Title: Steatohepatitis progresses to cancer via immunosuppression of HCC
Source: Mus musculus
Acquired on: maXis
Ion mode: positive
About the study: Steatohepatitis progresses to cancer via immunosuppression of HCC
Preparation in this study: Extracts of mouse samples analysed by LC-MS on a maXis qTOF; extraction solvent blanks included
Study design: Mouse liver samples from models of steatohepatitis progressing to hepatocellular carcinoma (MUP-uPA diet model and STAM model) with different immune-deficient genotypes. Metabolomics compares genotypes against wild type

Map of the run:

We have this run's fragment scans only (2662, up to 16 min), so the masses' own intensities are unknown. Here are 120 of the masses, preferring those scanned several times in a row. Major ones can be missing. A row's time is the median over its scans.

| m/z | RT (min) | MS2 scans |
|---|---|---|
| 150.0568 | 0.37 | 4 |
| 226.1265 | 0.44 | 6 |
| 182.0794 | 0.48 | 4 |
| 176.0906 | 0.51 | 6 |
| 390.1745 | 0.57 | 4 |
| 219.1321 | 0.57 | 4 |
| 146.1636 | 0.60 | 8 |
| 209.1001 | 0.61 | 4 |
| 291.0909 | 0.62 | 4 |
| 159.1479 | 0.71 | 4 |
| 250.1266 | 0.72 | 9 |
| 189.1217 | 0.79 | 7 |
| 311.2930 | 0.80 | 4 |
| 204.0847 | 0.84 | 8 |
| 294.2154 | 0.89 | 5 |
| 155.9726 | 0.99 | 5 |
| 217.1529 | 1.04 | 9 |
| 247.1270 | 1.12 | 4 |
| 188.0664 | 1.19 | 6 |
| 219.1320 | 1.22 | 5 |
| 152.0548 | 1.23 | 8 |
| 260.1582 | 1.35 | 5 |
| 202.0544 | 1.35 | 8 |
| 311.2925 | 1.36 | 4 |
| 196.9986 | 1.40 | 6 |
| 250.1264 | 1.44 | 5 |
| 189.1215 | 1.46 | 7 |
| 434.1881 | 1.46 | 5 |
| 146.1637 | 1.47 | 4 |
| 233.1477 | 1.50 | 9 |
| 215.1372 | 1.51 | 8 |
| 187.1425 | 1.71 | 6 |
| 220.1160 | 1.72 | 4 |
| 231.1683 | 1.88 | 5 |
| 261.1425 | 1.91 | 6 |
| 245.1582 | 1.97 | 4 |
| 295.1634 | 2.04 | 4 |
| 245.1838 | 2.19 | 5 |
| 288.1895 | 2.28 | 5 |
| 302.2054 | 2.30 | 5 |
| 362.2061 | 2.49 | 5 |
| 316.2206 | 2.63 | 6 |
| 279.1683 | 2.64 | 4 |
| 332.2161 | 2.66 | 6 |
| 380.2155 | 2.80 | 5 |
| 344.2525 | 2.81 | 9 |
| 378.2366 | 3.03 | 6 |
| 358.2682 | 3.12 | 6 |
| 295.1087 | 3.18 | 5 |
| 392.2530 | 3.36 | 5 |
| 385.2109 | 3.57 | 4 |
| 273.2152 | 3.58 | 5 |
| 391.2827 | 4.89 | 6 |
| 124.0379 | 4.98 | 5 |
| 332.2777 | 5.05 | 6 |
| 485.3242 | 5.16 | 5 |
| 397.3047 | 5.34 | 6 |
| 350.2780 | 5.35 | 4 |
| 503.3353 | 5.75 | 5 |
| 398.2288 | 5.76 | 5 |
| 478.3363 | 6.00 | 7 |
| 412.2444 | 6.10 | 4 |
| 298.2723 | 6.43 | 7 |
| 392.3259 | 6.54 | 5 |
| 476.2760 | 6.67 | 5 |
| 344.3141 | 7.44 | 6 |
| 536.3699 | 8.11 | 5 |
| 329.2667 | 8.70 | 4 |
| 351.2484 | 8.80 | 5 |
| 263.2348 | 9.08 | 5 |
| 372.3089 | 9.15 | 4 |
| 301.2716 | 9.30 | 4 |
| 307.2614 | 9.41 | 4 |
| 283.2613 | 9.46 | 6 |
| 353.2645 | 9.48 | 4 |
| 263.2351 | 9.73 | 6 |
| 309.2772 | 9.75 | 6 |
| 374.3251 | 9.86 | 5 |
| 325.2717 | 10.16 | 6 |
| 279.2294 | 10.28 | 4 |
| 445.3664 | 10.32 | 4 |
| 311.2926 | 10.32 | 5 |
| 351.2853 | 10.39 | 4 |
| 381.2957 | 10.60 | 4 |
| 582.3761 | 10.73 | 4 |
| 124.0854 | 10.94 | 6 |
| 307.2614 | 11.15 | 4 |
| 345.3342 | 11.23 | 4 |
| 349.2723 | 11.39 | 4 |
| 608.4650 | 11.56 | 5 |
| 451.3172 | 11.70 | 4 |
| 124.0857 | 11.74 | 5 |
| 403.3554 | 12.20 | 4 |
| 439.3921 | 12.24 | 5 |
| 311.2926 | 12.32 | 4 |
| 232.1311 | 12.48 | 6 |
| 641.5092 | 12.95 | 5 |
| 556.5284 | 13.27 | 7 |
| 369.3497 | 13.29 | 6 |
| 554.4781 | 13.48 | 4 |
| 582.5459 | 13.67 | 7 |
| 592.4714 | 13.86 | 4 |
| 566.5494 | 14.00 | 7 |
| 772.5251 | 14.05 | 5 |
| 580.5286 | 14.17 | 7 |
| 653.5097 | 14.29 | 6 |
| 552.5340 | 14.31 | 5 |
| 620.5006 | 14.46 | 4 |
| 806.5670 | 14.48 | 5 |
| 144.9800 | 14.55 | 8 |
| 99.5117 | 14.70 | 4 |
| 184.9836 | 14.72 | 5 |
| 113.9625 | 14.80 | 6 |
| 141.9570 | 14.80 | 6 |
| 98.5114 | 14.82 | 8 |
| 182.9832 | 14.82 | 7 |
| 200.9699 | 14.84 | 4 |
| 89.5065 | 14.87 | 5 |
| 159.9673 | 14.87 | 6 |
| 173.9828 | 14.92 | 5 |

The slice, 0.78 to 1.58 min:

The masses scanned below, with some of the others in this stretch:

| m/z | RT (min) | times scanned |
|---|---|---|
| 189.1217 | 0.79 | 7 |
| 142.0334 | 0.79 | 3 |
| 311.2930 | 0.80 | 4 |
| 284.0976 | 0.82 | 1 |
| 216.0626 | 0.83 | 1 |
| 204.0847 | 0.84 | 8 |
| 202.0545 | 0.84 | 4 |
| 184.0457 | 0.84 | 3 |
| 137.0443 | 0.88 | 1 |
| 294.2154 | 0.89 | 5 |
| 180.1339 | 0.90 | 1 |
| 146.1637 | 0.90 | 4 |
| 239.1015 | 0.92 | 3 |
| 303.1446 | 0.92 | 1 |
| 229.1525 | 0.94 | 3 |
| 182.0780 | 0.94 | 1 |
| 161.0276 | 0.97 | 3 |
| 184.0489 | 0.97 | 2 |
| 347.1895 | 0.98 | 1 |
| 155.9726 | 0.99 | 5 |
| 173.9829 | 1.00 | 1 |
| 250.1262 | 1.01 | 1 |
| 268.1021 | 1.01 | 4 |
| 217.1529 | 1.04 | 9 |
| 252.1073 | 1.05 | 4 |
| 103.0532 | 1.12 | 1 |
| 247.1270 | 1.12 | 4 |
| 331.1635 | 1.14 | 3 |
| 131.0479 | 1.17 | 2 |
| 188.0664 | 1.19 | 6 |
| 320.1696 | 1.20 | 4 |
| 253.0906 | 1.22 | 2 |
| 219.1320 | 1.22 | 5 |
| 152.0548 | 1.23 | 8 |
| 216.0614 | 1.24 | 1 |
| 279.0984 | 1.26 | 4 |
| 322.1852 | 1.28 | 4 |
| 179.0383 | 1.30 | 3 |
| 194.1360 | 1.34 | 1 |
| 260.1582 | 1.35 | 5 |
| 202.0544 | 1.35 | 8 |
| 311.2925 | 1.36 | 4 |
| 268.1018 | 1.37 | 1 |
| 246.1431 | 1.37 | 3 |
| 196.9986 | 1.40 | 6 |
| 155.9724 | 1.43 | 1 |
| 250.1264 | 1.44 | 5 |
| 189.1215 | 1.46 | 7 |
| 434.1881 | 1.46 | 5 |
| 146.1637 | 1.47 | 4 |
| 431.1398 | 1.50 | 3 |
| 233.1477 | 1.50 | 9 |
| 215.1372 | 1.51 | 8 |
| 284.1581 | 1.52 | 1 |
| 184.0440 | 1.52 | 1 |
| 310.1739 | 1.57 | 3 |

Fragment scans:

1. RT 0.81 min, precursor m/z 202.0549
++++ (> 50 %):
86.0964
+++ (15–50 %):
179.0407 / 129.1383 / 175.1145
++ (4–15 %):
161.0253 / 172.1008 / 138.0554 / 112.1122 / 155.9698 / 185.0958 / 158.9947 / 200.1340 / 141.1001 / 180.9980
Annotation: Not annotated.

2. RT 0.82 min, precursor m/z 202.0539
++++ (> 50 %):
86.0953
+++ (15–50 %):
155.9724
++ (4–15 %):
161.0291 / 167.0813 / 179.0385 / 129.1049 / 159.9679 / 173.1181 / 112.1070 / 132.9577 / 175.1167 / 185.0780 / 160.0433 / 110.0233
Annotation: Fragments with one fitting formula: 110.0233 C5H4NO2+.

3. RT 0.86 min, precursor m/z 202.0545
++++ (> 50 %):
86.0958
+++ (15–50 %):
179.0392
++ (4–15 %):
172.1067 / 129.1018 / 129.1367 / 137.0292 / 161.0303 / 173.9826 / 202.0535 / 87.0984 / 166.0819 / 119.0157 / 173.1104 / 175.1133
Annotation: Not annotated.

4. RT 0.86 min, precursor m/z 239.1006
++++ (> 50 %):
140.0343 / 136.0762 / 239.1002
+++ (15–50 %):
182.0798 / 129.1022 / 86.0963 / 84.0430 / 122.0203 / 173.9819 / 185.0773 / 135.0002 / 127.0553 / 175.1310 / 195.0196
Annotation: Composition C11H15N2O4+; not identified further. A better scan would help confirm this.

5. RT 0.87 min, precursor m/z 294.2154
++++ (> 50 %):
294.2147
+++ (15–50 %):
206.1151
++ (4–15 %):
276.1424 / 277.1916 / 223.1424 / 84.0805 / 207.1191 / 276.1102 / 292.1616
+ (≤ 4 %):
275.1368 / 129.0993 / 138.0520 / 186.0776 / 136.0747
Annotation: C16H28N3O2+; most likely C16H27N3O2 as [M+H]+. No structure assigned. A better scan would help confirm this.
Annotated peaks: 84.0805 C5H10N+; 136.0747 C8H10NO+ (C8H18N2O lost); 206.1151 C12H16NO2+ (C4H12N2 lost); 223.1424 C12H19N2O2+ (C4H9N lost); 277.1916 C16H25N2O2+ (NH3 lost); 294.2147 precursor

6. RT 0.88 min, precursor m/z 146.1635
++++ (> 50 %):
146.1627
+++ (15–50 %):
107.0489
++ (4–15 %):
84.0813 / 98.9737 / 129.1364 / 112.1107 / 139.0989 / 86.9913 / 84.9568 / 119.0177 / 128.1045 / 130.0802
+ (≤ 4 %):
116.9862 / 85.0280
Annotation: Ion formula probably C7H20N3+. A better scan would help confirm this.

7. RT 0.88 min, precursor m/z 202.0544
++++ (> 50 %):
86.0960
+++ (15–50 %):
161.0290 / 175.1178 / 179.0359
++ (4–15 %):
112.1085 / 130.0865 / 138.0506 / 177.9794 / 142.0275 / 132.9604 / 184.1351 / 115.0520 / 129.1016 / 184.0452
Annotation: Fragments with one fitting formula: 130.0865 C6H12NO2+.

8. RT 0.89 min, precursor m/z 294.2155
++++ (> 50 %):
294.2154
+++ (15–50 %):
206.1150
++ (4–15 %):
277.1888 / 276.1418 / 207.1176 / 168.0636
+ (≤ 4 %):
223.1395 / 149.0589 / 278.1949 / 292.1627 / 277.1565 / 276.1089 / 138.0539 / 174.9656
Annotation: C16H28N3O2+; most likely C16H27N3O2 as [M+H]+. No structure assigned. A better scan would help confirm this.
Annotated peaks: 138.0539 C7H8NO2+ (C9H20N2 lost); 149.0589 C9H9O2+ (C7H19N3 lost); 206.1150 C12H16NO2+ (C4H12N2 lost); 277.1888 C16H25N2O2+ (NH3 lost); 294.2154 precursor

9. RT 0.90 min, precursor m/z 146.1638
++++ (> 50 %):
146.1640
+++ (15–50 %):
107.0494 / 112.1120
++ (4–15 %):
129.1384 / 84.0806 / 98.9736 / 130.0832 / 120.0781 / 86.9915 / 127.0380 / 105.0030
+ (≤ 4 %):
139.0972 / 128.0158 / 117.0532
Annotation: Ion formula probably C7H20N3+. A better scan would help confirm this.

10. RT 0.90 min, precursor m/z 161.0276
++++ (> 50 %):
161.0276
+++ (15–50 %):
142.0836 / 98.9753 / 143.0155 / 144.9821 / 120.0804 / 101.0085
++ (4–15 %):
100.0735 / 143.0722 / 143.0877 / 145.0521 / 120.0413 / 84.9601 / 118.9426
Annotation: Neutral losses: H2O to 143.0155.

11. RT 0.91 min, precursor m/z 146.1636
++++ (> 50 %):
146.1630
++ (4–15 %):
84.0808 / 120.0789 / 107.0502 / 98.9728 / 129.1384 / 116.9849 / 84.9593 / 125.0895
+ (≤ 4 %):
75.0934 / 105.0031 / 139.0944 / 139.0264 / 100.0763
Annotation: Ion formula probably C7H20N3+. A better scan would help confirm this.

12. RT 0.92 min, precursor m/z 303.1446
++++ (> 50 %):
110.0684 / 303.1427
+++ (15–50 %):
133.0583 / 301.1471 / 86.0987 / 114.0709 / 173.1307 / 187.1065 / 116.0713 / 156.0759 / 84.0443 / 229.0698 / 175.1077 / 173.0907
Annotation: Fragments with one fitting formula: 116.0713 C5H10NO2+, 84.0443 C4H6NO+.

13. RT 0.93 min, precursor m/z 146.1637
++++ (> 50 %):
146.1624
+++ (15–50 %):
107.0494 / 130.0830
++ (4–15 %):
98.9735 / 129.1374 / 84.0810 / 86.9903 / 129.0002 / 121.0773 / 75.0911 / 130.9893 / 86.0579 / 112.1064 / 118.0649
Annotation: Ion formula probably C7H20N3+. A better scan would help confirm this.

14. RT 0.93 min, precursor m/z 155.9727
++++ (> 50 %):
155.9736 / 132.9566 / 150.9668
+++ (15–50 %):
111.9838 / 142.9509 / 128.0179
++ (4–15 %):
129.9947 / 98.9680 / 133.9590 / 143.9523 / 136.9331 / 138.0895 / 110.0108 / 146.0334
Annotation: Reads as inorganic or metal-containing ion.

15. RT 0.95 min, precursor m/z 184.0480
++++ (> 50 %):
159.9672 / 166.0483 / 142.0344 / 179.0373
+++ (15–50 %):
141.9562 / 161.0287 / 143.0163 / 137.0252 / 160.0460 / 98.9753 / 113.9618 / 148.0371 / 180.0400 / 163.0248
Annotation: Not annotated.

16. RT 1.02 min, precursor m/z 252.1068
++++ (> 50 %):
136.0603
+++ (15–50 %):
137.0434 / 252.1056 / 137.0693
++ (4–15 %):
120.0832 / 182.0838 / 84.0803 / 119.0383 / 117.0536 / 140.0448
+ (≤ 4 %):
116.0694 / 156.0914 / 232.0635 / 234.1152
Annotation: C10H14N5O3+; most likely C10H13N5O3 as [M+H]+. No structure assigned.
Annotated peaks: 84.0803 C5H10N+ (C5H4N4O3 lost); 117.0536 C5H9O3+ (C5H5N5 lost); 136.0603 C5H6N5+ (C5H8O3 lost); 137.0434 C5H5N4O+ (C5H9NO2 lost); 137.0693 C7H9N2O+ (C3H5N3O2 lost); 140.0448 C5H6N3O2+ (C5H8N2O lost); 252.1056 precursor
Ranked candidates for C10H13N5O3 [M+H]+: cordycepin, Nc1ncnc2c1ncn2C1OC(CO)CC1O: 0.10; Oxetanocin A, Nc1ncnc2c1ncn2C1OC(CO)C1CO: 0.07; 5'-deoxyadenosine, CC1OC(n2cnc3c(N)ncnc32)C(O)C1O: 0.05; none of these: 0.78

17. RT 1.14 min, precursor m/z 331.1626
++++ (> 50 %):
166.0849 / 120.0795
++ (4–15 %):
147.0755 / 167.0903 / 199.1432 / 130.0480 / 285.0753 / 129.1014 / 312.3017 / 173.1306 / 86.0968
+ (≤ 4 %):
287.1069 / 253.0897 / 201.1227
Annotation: Composition C18H23N2O4+; not identified further. Likely class: Carboxylic acids and derivatives.
Annotated peaks: 86.0968 C5H12N+; 120.0795 C8H10N+; 129.1014 C6H13N2O+; 130.0480 C5H8NO3+; 147.0755 C5H11N2O3+ (C13H12O lost); 166.0849 C9H12NO2+ (C9H11NO2 lost); 173.1306 C13H17+ (C5H6N2O4 lost); 199.1432 C10H19N2O2+ (C8H4O2 lost)

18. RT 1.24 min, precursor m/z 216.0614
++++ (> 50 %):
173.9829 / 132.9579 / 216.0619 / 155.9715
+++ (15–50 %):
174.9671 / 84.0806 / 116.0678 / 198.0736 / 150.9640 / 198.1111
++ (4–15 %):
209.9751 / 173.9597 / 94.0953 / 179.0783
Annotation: No confident match or formula.

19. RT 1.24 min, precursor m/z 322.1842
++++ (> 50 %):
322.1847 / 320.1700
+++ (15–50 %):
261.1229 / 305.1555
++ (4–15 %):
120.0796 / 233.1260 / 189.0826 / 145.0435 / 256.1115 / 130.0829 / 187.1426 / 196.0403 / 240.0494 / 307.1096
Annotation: Neutral losses: NH3 to 305.1555.

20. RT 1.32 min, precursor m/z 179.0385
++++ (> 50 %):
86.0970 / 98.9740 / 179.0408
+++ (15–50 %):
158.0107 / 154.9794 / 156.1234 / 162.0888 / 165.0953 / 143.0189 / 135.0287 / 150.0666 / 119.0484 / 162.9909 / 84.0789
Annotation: Not annotated.

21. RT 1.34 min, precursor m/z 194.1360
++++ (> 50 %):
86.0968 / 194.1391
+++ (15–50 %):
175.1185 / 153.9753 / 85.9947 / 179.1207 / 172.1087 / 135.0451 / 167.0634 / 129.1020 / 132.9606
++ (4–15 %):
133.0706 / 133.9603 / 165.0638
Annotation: No annotation.

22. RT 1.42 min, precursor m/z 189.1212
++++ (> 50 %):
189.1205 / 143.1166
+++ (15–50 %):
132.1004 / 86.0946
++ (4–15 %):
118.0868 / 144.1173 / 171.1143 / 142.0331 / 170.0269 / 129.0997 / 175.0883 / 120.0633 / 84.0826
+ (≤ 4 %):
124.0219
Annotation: C8H17N2O3+; most likely C8H16N2O3 as [M+H]+. No structure assigned.
Annotated peaks: 86.0946 C5H12N+ (C3H5NO3 lost); 118.0868 C5H12NO2+ (C3H5NO lost); 120.0633 C4H10NO3+ (C4H7N lost); 129.0997 C6H13N2O+ (C2H4O2 lost); 132.1004 C6H14NO2+ (C2H3NO lost); 143.1166 C7H15N2O+ (CH2O2 lost); 189.1205 precursor
Ranked candidates for C8H16N2O3 [M+H]+: Gly-Ile, CCC(C)C(NC(=O)CN)C(=O)O: 0.17; none of these: 0.83

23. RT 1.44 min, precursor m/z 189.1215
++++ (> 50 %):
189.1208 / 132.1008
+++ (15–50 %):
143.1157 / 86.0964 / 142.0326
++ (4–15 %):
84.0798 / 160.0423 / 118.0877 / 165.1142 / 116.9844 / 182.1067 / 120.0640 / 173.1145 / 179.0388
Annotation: C8H17N2O3+; most likely C8H16N2O3 as [M+H]+. No structure assigned.
Annotated peaks: 84.0798 C5H10N+ (C3H7NO3 lost); 86.0964 C5H12N+ (C3H5NO3 lost); 120.0640 C4H10NO3+ (C4H7N lost); 132.1008 C6H14NO2+ (C2H3NO lost); 143.1157 C7H15N2O+ (CH2O2 lost); 189.1208 precursor
Ranked candidates for C8H16N2O3 [M+H]+: Gly-Leu, CC(C)CC(NC(=O)CN)C(=O)O: 0.26; Gly-Ile, CCC(C)C(NC(=O)CN)C(=O)O: 0.08; 3-methyl-2-(methylcarbamoylamino)pentanoic acid, CCC(C)C(NC(=O)NC)C(=O)O: 0.04; none of these: 0.62

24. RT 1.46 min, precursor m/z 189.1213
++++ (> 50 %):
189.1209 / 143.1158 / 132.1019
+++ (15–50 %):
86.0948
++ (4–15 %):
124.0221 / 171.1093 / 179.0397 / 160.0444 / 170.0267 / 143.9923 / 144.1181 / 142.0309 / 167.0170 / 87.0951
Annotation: C8H17N2O3+; most likely C8H16N2O3 as [M+H]+. No structure assigned. Likely class: Carboxylic acids and derivatives. A better scan would help confirm this.
Annotated peaks: 86.0948 C5H12N+ (C3H5NO3 lost); 132.1019 C6H14NO2+ (C2H3NO lost); 143.1158 C7H15N2O+ (CH2O2 lost); 189.1209 precursor
Ranked candidates for C8H16N2O3 [M+H]+: Gly-Leu, CC(C)CC(NC(=O)CN)C(=O)O: 0.23; Gly-Ile, CCC(C)C(NC(=O)CN)C(=O)O: 0.07; 3-methyl-2-(methylcarbamoylamino)pentanoic acid, CCC(C)C(NC(=O)NC)C(=O)O: 0.03; none of these: 0.67

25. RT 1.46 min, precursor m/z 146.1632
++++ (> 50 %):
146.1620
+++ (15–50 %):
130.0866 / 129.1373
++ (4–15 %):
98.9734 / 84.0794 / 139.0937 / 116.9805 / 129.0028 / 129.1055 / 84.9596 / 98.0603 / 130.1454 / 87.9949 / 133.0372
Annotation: Neutral losses: NH3 to 129.1373. Fragments with one fitting formula: 129.1373 C7H17N2+.

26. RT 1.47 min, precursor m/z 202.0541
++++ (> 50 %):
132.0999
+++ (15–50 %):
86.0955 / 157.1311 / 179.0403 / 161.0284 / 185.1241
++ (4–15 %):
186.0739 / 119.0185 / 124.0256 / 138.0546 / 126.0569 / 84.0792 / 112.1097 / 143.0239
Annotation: Unassigned.

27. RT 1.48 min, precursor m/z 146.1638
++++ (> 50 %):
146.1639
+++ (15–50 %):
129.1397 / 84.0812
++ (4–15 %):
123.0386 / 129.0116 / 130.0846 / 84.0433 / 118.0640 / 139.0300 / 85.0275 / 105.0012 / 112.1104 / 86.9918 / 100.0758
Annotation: Ion formula probably C7H20N3+. A better scan would help confirm this.

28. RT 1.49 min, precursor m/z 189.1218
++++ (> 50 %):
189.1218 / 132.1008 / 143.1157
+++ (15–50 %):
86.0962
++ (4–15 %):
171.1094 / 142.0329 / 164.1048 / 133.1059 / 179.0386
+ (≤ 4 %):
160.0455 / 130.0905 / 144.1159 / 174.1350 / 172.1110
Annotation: C8H17N2O3+; most likely C8H16N2O3 as [M+H]+. No structure assigned. A better scan would help confirm this.
Annotated peaks: 86.0962 C5H12N+ (C3H5NO3 lost); 132.1008 C6H14NO2+ (C2H3NO lost); 143.1157 C7H15N2O+ (CH2O2 lost); 189.1218 precursor

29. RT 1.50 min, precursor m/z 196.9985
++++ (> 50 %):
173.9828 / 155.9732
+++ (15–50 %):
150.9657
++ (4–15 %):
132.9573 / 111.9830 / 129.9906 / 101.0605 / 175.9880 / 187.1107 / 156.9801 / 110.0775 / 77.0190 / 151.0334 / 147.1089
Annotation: Reads as inorganic or metal-containing ion. A better scan would help confirm this.

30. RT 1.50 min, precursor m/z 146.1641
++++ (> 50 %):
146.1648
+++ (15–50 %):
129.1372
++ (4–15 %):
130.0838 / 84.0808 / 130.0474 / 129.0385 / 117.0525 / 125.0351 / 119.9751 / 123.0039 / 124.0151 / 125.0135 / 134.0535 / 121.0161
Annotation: C7H20N3+; most likely C7H19N3 as [M+H]+. No structure assigned.

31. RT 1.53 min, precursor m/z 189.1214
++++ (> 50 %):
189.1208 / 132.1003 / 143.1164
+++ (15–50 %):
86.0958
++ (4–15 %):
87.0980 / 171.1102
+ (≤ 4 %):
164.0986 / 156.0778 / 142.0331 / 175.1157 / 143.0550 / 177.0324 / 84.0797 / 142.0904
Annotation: C8H17N2O3+; most likely C8H16N2O3 as [M+H]+. No structure assigned. Likely class: Carboxylic acids and derivatives.
Annotated peaks: 86.0958 C5H12N+ (C3H5NO3 lost); 132.1003 C6H14NO2+ (C2H3NO lost); 143.1164 C7H15N2O+ (CH2O2 lost); 171.1102 C8H15N2O2+ (H2O lost); 189.1208 precursor
Ranked candidates for C8H16N2O3 [M+H]+: Gly-Ile, CCC(C)C(NC(=O)CN)C(=O)O: 0.15; Gly-Leu, CC(C)CC(NC(=O)CN)C(=O)O: 0.12; none of these: 0.73

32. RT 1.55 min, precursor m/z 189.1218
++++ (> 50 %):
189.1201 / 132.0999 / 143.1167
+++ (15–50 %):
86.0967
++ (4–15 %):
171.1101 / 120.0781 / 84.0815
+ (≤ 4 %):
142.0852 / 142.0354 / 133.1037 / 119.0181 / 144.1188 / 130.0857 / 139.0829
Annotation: C8H17N2O3+; most likely C8H16N2O3 as [M+H]+. No structure assigned.
Annotated peaks: 84.0815 C5H10N+ (C3H7NO3 lost); 86.0967 C5H12N+ (C3H5NO3 lost); 130.0857 C6H12NO2+ (C2H5NO lost); 132.0999 C6H14NO2+ (C2H3NO lost); 142.0852 C7H12NO2+ (CH5NO lost); 143.1167 C7H15N2O+ (CH2O2 lost); 171.1101 C8H15N2O2+ (H2O lost); 189.1201 precursor
Ranked candidates for C8H16N2O3 [M+H]+: Gly-Ile, CCC(C)C(NC(=O)CN)C(=O)O: 0.17; none of these: 0.83

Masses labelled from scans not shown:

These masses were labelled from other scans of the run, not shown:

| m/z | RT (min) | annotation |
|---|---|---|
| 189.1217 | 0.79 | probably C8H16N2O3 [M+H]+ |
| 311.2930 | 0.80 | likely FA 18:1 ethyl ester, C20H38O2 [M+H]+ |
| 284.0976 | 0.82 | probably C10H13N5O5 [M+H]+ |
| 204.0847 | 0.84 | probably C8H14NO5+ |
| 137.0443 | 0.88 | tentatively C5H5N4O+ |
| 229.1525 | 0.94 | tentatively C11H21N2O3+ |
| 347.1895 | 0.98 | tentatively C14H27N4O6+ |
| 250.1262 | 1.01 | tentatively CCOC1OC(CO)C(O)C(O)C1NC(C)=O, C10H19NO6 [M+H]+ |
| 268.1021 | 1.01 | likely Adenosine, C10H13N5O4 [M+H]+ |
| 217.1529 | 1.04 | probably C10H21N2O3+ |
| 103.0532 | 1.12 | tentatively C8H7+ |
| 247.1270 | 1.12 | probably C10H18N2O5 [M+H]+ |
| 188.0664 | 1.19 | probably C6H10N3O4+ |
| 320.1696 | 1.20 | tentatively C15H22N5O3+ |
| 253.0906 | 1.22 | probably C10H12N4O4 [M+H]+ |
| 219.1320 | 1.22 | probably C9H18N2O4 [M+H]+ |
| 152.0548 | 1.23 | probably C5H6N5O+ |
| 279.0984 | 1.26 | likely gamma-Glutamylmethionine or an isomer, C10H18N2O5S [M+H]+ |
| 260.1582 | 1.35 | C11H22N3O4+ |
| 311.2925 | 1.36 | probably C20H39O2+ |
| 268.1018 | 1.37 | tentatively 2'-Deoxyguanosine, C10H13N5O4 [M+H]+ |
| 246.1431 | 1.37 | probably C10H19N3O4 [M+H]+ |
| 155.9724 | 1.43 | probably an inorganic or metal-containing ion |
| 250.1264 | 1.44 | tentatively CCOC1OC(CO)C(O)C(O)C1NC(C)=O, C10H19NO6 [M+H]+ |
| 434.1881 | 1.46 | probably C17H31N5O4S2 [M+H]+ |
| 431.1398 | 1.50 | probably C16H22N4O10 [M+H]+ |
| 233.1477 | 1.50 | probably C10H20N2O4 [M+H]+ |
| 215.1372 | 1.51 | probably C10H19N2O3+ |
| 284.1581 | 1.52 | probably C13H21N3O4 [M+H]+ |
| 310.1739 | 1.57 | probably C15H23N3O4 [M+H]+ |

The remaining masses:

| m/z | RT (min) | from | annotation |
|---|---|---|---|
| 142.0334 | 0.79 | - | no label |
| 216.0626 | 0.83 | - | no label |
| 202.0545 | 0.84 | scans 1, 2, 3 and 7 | no label |
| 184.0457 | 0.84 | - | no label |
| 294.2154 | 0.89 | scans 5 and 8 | probably C16H27N3O2 [M+H]+ |
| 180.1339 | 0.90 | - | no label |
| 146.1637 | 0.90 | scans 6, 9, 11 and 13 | tentatively C7H20N3+ |
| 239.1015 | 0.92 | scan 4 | probably C11H15N2O4+ |
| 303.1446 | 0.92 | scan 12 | no label |
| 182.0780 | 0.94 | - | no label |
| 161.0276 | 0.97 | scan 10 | no label |
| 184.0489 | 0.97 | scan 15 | no label |
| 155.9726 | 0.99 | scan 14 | probably an inorganic or metal-containing ion |
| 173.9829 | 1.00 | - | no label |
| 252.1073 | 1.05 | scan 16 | probably C10H13N5O3 [M+H]+ |
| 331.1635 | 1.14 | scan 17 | C18H23N2O4+ |
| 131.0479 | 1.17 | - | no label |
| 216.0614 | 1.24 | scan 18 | no label |
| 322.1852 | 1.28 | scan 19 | no label |
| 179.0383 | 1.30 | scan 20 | no label |
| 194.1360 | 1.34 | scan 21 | no label |
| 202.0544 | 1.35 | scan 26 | no label |
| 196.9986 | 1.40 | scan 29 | probably an inorganic or metal-containing ion |
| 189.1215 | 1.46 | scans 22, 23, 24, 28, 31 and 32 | probably C8H16N2O3 [M+H]+ |
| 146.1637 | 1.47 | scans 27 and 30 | probably C7H19N3 [M+H]+ |
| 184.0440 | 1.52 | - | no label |